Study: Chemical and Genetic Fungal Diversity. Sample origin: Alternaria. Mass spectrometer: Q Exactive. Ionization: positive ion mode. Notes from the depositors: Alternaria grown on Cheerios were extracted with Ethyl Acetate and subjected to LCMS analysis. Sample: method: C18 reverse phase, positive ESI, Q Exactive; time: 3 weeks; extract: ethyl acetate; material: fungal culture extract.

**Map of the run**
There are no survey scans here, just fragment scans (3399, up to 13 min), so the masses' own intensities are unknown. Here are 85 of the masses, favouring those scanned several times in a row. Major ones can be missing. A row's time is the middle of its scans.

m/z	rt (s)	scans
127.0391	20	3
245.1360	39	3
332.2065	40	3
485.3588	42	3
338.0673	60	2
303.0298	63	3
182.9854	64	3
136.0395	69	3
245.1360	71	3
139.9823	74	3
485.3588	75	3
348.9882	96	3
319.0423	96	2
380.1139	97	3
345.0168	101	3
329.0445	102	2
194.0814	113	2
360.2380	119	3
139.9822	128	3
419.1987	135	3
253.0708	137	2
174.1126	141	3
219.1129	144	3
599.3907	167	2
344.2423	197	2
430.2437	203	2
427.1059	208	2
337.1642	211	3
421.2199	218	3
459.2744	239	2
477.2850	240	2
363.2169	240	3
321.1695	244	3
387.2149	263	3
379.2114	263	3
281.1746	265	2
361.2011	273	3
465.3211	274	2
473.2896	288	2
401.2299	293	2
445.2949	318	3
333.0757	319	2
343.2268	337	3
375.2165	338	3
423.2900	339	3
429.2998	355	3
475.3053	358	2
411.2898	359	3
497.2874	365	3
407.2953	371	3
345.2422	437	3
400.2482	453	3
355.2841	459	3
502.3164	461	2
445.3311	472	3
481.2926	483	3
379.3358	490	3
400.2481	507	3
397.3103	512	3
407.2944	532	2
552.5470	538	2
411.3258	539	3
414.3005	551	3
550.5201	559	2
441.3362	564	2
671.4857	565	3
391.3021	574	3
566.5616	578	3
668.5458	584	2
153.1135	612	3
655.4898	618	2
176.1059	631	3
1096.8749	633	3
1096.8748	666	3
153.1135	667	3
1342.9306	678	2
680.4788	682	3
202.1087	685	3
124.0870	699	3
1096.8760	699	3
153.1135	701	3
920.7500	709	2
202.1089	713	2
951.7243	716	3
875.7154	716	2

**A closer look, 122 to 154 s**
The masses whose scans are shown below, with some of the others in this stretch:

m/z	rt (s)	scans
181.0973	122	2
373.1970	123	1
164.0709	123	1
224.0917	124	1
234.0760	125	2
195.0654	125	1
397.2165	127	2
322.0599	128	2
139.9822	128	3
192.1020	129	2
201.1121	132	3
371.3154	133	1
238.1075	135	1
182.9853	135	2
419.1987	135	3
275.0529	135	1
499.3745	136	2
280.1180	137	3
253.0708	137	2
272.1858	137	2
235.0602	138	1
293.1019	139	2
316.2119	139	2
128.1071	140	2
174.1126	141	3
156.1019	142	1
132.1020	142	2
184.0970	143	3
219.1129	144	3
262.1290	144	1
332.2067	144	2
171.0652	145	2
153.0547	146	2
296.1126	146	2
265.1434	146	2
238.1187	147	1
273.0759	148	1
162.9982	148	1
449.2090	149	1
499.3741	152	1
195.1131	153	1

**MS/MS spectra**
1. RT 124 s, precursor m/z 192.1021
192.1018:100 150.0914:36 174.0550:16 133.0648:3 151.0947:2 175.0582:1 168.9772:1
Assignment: The ion is C11H14NO2+. Confidence 0.98.
Peaks: 133.0648 C9H9O+ (C2H5NO lost); 150.0914 C9H12NO+ (C2H2O lost); 192.1018 precursor

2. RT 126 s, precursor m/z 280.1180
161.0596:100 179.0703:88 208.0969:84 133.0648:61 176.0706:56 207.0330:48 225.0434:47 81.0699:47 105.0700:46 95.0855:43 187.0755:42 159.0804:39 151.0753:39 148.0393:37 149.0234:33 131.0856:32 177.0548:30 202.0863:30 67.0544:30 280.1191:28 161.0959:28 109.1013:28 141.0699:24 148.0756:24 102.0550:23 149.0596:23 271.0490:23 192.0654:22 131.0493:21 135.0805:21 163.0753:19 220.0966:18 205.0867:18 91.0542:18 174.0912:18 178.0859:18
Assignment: The ion is C14H18NO5+. Confidence 0.99.
Peaks: 67.0544 C5H7+; 81.0699 C6H9+; 91.0542 C7H7+; 95.0855 C7H11+; 102.0550 C4H8NO2+; 105.0700 C8H9+; 109.1013 C8H13+; 131.0493 C9H7O+; 131.0856 C10H11+; 133.0648 C9H9O+; 135.0805 C9H11O+; 141.0699 C11H9+; 148.0393 C8H6NO2+; 148.0756 C9H10NO+; 149.0234 C8H5O3+; 149.0596 C9H9O2+; 151.0753 C9H11O2+; 159.0804 C11H11O+; 161.0596 C10H9O2+; 161.0959 C11H13O+; 163.0753 C10H11O2+; 174.0912 C11H12NO+; 176.0706 C10H10NO2+; 177.0548 C10H9O3+; 178.0859 C10H12NO2+; 179.0703 C10H11O3+; 187.0755 C12H11O2+ (C2H7NO3 lost); 192.0654 C10H10NO3+ (C4H8O2 lost); 202.0863 C12H12NO2+ (C2H6O3 lost); 205.0867 C12H13O3+ (C2H5NO2 lost); 208.0969 C11H14NO3+ (C3H4O2 lost); 220.0966 C12H14NO3+ (C2H4O2 lost); 280.1191 precursor
Candidates, with the chance of each: C=C1C(O)C2(C(=O)N1OC)C(=CCC)C=CC(=O)C2O as [M+H]+, p=0.32; CCC=C1C=CC(=O)C(O)C12C(=O)N(OC)C1(C)OC21 as [M+H]+, p=0.08; CC=CC1C=CC(=O)C(O)C12C(=O)N(OC)C(C)(O)C2O as [M+H-H2O]+, p=0.04; not listed, p=0.56

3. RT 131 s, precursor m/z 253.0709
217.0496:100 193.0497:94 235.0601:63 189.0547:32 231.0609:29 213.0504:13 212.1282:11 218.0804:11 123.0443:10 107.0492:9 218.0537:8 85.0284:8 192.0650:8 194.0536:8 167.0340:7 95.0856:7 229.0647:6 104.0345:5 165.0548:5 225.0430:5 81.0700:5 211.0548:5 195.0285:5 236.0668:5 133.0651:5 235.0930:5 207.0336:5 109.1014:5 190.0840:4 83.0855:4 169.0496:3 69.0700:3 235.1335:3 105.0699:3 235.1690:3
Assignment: Likely formula C12H12O6 ([M+H]+, ion C12H13O6+). Confidence 0.97.
Peaks: 81.0700 C6H9+; 85.0284 C4H5O2+; 107.0492 C7H7O+; 123.0443 C7H7O2+; 133.0651 C9H9O+; 165.0548 C9H9O3+ (C3H4O3 lost); 167.0340 C8H7O4+ (C4H6O2 lost); 189.0547 C11H9O3+ (CH2O2 + H2O lost); 193.0497 C10H9O4+ (C2H4O2 lost); 195.0285 C9H7O5+ (C3H6O lost); 217.0496 C12H9O4+ (2 H2O lost); 235.0601 C12H11O5+ (H2O lost)
Candidates for C12H12O6 [M+H]+, with the chance of each: CC1(O)CC(=O)c2c(CC(=O)O)cc(O)cc2O1 (in silico), p=0.12; not listed, p=0.88

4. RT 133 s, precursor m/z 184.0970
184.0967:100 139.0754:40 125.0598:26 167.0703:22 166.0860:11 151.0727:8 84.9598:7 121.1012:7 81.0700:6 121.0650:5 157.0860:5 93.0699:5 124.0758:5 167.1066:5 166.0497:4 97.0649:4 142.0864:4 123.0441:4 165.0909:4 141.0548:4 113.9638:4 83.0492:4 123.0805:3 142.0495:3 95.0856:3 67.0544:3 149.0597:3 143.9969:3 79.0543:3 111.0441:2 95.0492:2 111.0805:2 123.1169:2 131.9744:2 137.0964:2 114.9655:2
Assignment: The ion is C9H14NO3+. Confidence 1.00.
Peaks: 67.0544 C5H7+; 79.0543 C6H7+; 81.0700 C6H9+; 83.0492 C5H7O+; 93.0699 C7H9+ (C2H5NO3 lost); 95.0492 C6H7O+ (C3H7NO2 lost); 95.0856 C7H11+ (C2H3NO3 lost); 97.0649 C6H9O+ (C3H5NO2 lost); 111.0441 C6H7O2+ (C3H7NO lost); 111.0805 C7H11O+ (C2H3NO2 lost); 121.0650 C8H9O+ (CH5NO2 lost); 123.0441 C7H7O2+ (C2H7NO lost); 123.0805 C8H11O+ (CH3NO2 lost); 124.0758 C7H10NO+ (C2H4O2 lost); 125.0598 C7H9O2+ (C2H5NO lost); 139.0754 C8H11O2+ (CH3NO lost); 141.0548 C7H9O3+ (C2H5N lost); 142.0495 C6H8NO3+ (C3H6 lost); 142.0864 C7H12NO2+ (C2H2O lost); 149.0597 C9H9O2+ (H2O + NH3 lost); 157.0860 C8H13O3+ (HCN lost); 166.0860 C9H12NO2+ (H2O lost); 167.0703 C9H11O3+ (NH3 lost); 184.0967 precursor

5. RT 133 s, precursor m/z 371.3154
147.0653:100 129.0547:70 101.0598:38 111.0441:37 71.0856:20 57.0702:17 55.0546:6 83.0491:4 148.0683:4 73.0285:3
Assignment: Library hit: Di(2-ethylhexyl) adipate; C22H42O4; [M+H]+; CCCCC(CC)COC(=O)CCCCC(=O)OCC(CC)CCCC. Isomers are not excluded.
Peaks: 55.0546 C4H7+; 57.0702 C4H9+; 71.0856 C5H11+; 101.0598 C5H9O2+; 111.0441 C6H7O2+; 129.0547 C6H9O3+; 147.0653 C6H11O4+

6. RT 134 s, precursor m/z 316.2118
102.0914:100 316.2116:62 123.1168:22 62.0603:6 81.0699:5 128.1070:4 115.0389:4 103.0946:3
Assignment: Likely formula C16H29NO5 ([M+H]+, ion C16H30NO5+). Confidence 0.91. Likely class: Fatty Acyls.
Peaks: 62.0603 C2H8NO+; 81.0699 C6H9+; 102.0914 C5H12NO+; 123.1168 C9H15+; 316.2116 precursor
Candidates for C16H29NO5 [M+H]+, with the chance of each: COC(=O)CCC(=O)OCCN1C(C)(C)CC(O)CC1(C)C, p=0.11; CC1(C)CC(OC(=O)CCCC(=O)O)CC(C)(C)N1CCO (in silico), p=0.03; COC(=O)CCC(=O)OC1CC(C)(C)N(CCO)C(C)(C)C1 (in silico), p=0.03; not listed, p=0.83

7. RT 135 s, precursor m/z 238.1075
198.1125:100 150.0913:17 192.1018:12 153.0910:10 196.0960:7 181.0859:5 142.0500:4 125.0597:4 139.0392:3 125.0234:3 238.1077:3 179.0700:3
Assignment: Likely formula C12H15NO4 ([M+H]+, ion C12H16NO4+). Confidence 0.98. Likely class: Carboxylic acids and derivatives.
Peaks: 150.0913 C9H12NO+ (C3H4O3 lost); 153.0910 C9H13O2+ (C3H3NO2 lost); 181.0859 C10H13O3+ (C2H3NO lost); 192.1018 C11H14NO2+ (CH2O2 lost); 196.0960 C10H14NO3+ (C2H2O lost); 238.1077 precursor

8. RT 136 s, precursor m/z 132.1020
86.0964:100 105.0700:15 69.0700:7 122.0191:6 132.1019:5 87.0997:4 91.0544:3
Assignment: Likely formula C6H13NO2 ([M+H]+, ion C6H14NO2+). Confidence 1.00.
Peaks: 69.0700 C5H9+ (CH5NO2 lost); 86.0964 C5H12N+ (CH2O2 lost); 132.1019 precursor
Candidates for C6H13NO2 [M+H]+, with the chance of each: Leucine, CC(C)CC(N)C(=O)O, p=0.15; Isoleucine, CCC(C)C(N)C(=O)O, p=0.04; Norleucine, CCCCC(N)C(=O)O, p=0.04; not listed, p=0.77

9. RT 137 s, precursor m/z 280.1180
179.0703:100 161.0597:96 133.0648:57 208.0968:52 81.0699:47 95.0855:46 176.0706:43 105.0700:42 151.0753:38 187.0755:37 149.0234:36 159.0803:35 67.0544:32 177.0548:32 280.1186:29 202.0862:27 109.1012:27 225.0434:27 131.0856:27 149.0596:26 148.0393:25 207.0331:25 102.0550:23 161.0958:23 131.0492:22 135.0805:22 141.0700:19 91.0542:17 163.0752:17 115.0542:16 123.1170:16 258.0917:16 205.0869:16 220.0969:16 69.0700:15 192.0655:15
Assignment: The ion is C14H18NO5+. Confidence 0.99.
Peaks: 67.0544 C5H7+; 69.0700 C5H9+; 81.0699 C6H9+; 91.0542 C7H7+; 95.0855 C7H11+; 102.0550 C4H8NO2+; 105.0700 C8H9+; 109.1012 C8H13+; 115.0542 C9H7+; 123.1170 C9H15+; 131.0492 C9H7O+; 131.0856 C10H11+; 133.0648 C9H9O+; 135.0805 C9H11O+; 141.0700 C11H9+; 148.0393 C8H6NO2+; 149.0234 C8H5O3+; 149.0596 C9H9O2+; 151.0753 C9H11O2+; 159.0803 C11H11O+; 161.0597 C10H9O2+; 161.0958 C11H13O+; 163.0752 C10H11O2+; 176.0706 C10H10NO2+; 177.0548 C10H9O3+; 179.0703 C10H11O3+; 187.0755 C12H11O2+ (C2H7NO3 lost); 192.0655 C10H10NO3+ (C4H8O2 lost); 202.0862 C12H12NO2+ (C2H6O3 lost); 205.0869 C12H13O3+ (C2H5NO2 lost); 208.0968 C11H14NO3+ (C3H4O2 lost); 220.0969 C12H14NO3+ (C2H4O2 lost); 280.1186 precursor
Candidates, with the chance of each: C=C1C(O)C2(C(=O)N1OC)C(=CCC)C=CC(=O)C2O as [M+H]+, p=0.32; CCC=C1C=CC(=O)C(O)C12C(=O)N(OC)C1(C)OC21 as [M+H]+, p=0.08; CC=CC1C=CC(=O)C(O)C12C(=O)N(OC)C(C)(O)C2O as [M+H-H2O]+, p=0.04; not listed, p=0.56

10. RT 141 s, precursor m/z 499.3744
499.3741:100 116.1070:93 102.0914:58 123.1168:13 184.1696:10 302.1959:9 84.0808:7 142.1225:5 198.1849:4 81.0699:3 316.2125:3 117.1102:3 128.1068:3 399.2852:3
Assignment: Likely formula C27H50N2O6 ([M+H]+, ion C27H51N2O6+). Confidence 0.97.
Peaks: 84.0808 C5H10N+; 102.0914 C5H12NO+; 116.1070 C6H14NO+; 123.1168 C9H15+; 142.1225 C8H16NO+; 184.1696 C11H22NO+; 198.1849 C12H24NO+; 302.1959 C15H28NO5+; 499.3741 precursor

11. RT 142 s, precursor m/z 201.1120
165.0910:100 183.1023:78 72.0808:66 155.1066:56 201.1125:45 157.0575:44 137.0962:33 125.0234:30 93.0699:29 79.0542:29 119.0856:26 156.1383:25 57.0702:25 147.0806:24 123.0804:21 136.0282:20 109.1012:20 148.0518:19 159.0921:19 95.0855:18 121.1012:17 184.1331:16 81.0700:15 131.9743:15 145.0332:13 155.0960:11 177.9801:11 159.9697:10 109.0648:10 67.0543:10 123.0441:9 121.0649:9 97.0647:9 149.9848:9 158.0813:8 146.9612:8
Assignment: Likely formula C10H16O4 ([M+H]+, ion C10H17O4+). Confidence 0.90.
Peaks: 57.0702 C4H9+; 67.0543 C5H7+; 79.0542 C6H7+; 81.0700 C6H9+; 93.0699 C7H9+; 95.0855 C7H11+; 97.0647 C6H9O+; 109.0648 C7H9O+ (C3H8O3 lost); 109.1012 C8H13+ (C2H4O4 lost); 119.0856 C9H11+; 121.0649 C8H9O+; 123.0441 C7H7O2+; 123.0804 C8H11O+ (C2H6O3 lost); 137.0962 C9H13O+ (CH2O2 + H2O lost); 147.0806 C10H11O+ (3 H2O lost); 155.1066 C9H15O2+ (CH2O2 lost); 165.0910 C10H13O2+ (2 H2O lost); 183.1023 C10H15O3+ (H2O lost); 201.1125 precursor

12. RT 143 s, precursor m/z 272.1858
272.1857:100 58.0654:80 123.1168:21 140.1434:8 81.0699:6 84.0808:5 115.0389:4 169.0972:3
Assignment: Likely formula C14H25NO4 ([M+H]+, ion C14H26NO4+). Confidence 0.98.
Peaks: 58.0654 C3H8N+; 81.0699 C6H9+; 84.0808 C5H10N+; 115.0389 C5H7O3+; 123.1168 C9H15+; 140.1434 C9H18N+; 272.1857 precursor
Candidates for C14H25NO4 [M+H]+, with the chance of each: COC(=O)CCC(=O)OC1CC(C)(C)NC(C)(C)C1, p=0.25; CC1(C)CC(OC(=O)CCCC(=O)O)CC(C)(C)N1, p=0.23; CC(CC(=O)OC1CC(C)(C)NC(C)(C)C1)C(=O)O, p=0.04; not listed, p=0.48

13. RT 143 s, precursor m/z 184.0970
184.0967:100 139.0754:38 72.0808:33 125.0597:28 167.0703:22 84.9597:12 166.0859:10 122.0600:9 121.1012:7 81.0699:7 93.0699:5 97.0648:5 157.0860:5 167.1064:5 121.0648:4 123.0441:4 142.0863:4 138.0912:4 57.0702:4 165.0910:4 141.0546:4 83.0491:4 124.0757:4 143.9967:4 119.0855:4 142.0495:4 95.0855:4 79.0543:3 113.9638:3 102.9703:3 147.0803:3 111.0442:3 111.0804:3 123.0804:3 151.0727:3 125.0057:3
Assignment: Likely formula C9H13NO3 ([M+H]+, ion C9H14NO3+). Confidence 0.91.
Peaks: 57.0702 C4H9+; 72.0808 C4H10N+; 79.0543 C6H7+; 81.0699 C6H9+; 83.0491 C5H7O+; 93.0699 C7H9+ (C2H5NO3 lost); 95.0855 C7H11+ (C2H3NO3 lost); 97.0648 C6H9O+ (C3H5NO2 lost); 111.0442 C6H7O2+ (C3H7NO lost); 111.0804 C7H11O+ (C2H3NO2 lost); 121.0648 C8H9O+ (CH5NO2 lost); 122.0600 C7H8NO+ (C2H6O2 lost); 123.0441 C7H7O2+ (C2H7NO lost); 123.0804 C8H11O+ (CH3NO2 lost); 124.0757 C7H10NO+ (C2H4O2 lost); 125.0597 C7H9O2+ (C2H5NO lost); 138.0912 C8H12NO+ (CH2O2 lost); 139.0754 C8H11O2+ (CH3NO lost); 141.0546 C7H9O3+ (C2H5N lost); 142.0495 C6H8NO3+ (C3H6 lost); 142.0863 C7H12NO2+ (C2H2O lost); 157.0860 C8H13O3+ (HCN lost); 166.0859 C9H12NO2+ (H2O lost); 167.0703 C9H11O3+ (NH3 lost); 184.0967 precursor
Candidates for C9H13NO3 [M+H]+, with the chance of each: 3-Aipta, CC(=O)C1=C(O)C(C(C)C)NC1=O, p=0.19; not listed, p=0.81

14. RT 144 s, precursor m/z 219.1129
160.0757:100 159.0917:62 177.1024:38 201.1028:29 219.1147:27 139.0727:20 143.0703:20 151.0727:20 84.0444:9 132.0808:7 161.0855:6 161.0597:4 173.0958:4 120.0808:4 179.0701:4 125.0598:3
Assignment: Likely formula C12H14N2O2 ([M+H]+, ion C12H15N2O2+). Confidence 0.83.
Peaks: 84.0444 C4H6NO+; 120.0808 C8H10N+ (C4H5NO2 lost); 132.0808 C9H10N+ (C3H5NO2 lost); 159.0917 C10H11N2+ (C2H4O2 lost); 160.0757 C10H10NO+ (C2H5NO lost); 161.0597 C10H9O2+ (C2H6N2 lost); 177.1024 C10H13N2O+ (C2H2O lost); 201.1028 C12H13N2O+ (H2O lost); 219.1147 precursor

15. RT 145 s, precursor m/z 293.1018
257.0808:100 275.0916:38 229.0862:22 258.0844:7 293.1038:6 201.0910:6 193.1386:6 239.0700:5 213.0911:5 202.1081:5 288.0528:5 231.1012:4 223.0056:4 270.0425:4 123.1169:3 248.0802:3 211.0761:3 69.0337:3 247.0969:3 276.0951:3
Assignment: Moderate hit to Altenuene, C12=CC(O)C(O)CC1(C)OC(=O)c1c(O)cc(OC)cc12; C15H16O6 as [M+H]+. The formula is firmer than the structure.
Peaks: 69.0337 C4H5O+; 213.0911 C14H13O2+ (CH4O4 lost); 229.0862 C14H13O3+ (CH2O2 + H2O lost); 231.1012 C14H15O3+ (CH2O3 lost); 239.0700 C15H11O3+ (3 H2O lost); 247.0969 C14H15O4+ (CH2O2 lost); 257.0808 C15H13O4+ (2 H2O lost); 275.0916 C15H15O5+ (H2O lost); 293.1038 precursor

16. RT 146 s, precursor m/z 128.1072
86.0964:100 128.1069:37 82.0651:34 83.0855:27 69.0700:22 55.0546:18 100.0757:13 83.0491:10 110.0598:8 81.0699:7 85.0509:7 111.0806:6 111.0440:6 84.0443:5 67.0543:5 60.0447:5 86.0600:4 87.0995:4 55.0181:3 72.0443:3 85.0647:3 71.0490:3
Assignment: The ion is C7H14NO+. Confidence 1.00.
Peaks: 55.0546 C4H7+ (C3H7NO lost); 60.0447 C2H6NO+ (C5H8 lost); 67.0543 C5H7+ (C2H7NO lost); 69.0700 C5H9+ (C2H5NO lost); 81.0699 C6H9+ (CH5NO lost); 82.0651 C5H8N+ (C2H6O lost); 83.0491 C5H7O+ (C2H7N lost); 83.0855 C6H11+ (CH3NO lost); 84.0443 C4H6NO+ (C3H8 lost); 86.0600 C4H8NO+ (C3H6 lost); 86.0964 C5H12N+ (C2H2O lost); 100.0757 C5H10NO+ (C2H4 lost); 111.0806 C7H11O+ (NH3 lost); 128.1069 precursor
Candidates, with the chance of each: 3-Amino-5-methylhexanoic acid, CC(C)CC(N)CC(=O)O as [M+H-H2O]+, p=0.24; 4-butylazetidin-2-one, CCCCC1CC(=O)N1 as [M+H]+, p=0.05; 3-Amino-4-methylhexanoic acid, CCC(C)C(N)CC(=O)O as [M+H-H2O]+, p=0.04; 4-(2-methylpropyl)azetidin-2-one, CC(C)CC1CC(=O)N1 as [M+H]+, p=0.03; not listed, p=0.64

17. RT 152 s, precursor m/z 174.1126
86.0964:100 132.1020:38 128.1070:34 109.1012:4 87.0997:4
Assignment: Putatively N-acetyl-l-leucine (C8H15NO3, [M+H]+): CC(=O)NC(CC(C)C)C(=O)O Ambiguous: N-Acetyl-D-allo-isoleucine (CCC(C)C(N=C(C)O)C(=O)O) fits too.
Peaks: 86.0964 C5H12N+ (C3H4O3 lost); 128.1070 C7H14NO+ (CH2O2 lost); 132.1020 C6H14NO2+ (C2H2O lost)

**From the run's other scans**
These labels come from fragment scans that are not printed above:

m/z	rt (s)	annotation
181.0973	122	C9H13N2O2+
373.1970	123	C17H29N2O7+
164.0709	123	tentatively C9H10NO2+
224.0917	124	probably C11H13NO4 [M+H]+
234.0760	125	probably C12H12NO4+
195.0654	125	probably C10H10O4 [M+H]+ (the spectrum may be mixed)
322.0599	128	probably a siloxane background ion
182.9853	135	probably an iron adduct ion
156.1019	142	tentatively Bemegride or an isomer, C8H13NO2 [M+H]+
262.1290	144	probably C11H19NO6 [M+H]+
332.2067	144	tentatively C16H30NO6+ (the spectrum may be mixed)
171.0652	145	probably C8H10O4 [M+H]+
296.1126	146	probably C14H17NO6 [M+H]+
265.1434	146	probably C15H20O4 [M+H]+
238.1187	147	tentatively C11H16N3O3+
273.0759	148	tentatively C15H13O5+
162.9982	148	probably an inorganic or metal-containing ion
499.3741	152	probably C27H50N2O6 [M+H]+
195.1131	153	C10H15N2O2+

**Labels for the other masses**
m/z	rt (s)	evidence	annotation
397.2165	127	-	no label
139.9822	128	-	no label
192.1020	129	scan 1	C11H14NO2+
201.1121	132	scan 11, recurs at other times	probably C10H16O4 [M+H]+ (perhaps background, or a peak's tail)
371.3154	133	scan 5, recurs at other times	putatively Di(2-ethylhexyl) adipate, C22H42O4 [M+H]+, usually a lab contaminant (perhaps background, or a peak's tail)
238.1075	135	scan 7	probably C12H15NO4 [M+H]+
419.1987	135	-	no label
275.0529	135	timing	probably [M+Na]+ of the molecule that gives 253.0708 (C12H12O6)
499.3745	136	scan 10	probably C27H50N2O6 [M+H]+
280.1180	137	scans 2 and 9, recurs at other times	C14H18NO5+ (perhaps background, or a peak's tail)
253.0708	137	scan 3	probably C12H12O6 [M+H]+
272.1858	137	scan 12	probably C14H25NO4 [M+H]+
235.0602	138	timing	probably [M+H-H2O]+ of the molecule that gives 253.0708 (C12H12O6)
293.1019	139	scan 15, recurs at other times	tentatively Altenuene or an isomer, C15H16O6 [M+H]+ (perhaps background, or a peak's tail)
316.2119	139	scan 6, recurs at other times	probably C16H29NO5 [M+H]+ (perhaps background, or a peak's tail)
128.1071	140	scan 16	C7H14NO+
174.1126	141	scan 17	putatively N-acetyl-l-leucine or an isomer, C8H15NO3 [M+H]+
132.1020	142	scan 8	probably C6H13NO2 [M+H]+
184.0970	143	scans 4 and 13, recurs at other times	probably C9H13NO3 [M+H]+ (perhaps background, or a peak's tail)
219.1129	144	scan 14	probably C12H14N2O2 [M+H]+
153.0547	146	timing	probably [M+H-H2O]+ of the molecule that gives 171.0652 (C8H10O4)
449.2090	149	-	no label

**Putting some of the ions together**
- At 137 s, 3 masses probably come from one molecule, C12H12O6: 253.0708 [M+H]+, 275.0529 [M+Na]+ and 235.0602 [M+H-H2O]+.
- At 145 s, 2 masses probably come from one molecule, C8H10O4: 171.0652 [M+H]+ and 153.0547 [M+H-H2O]+.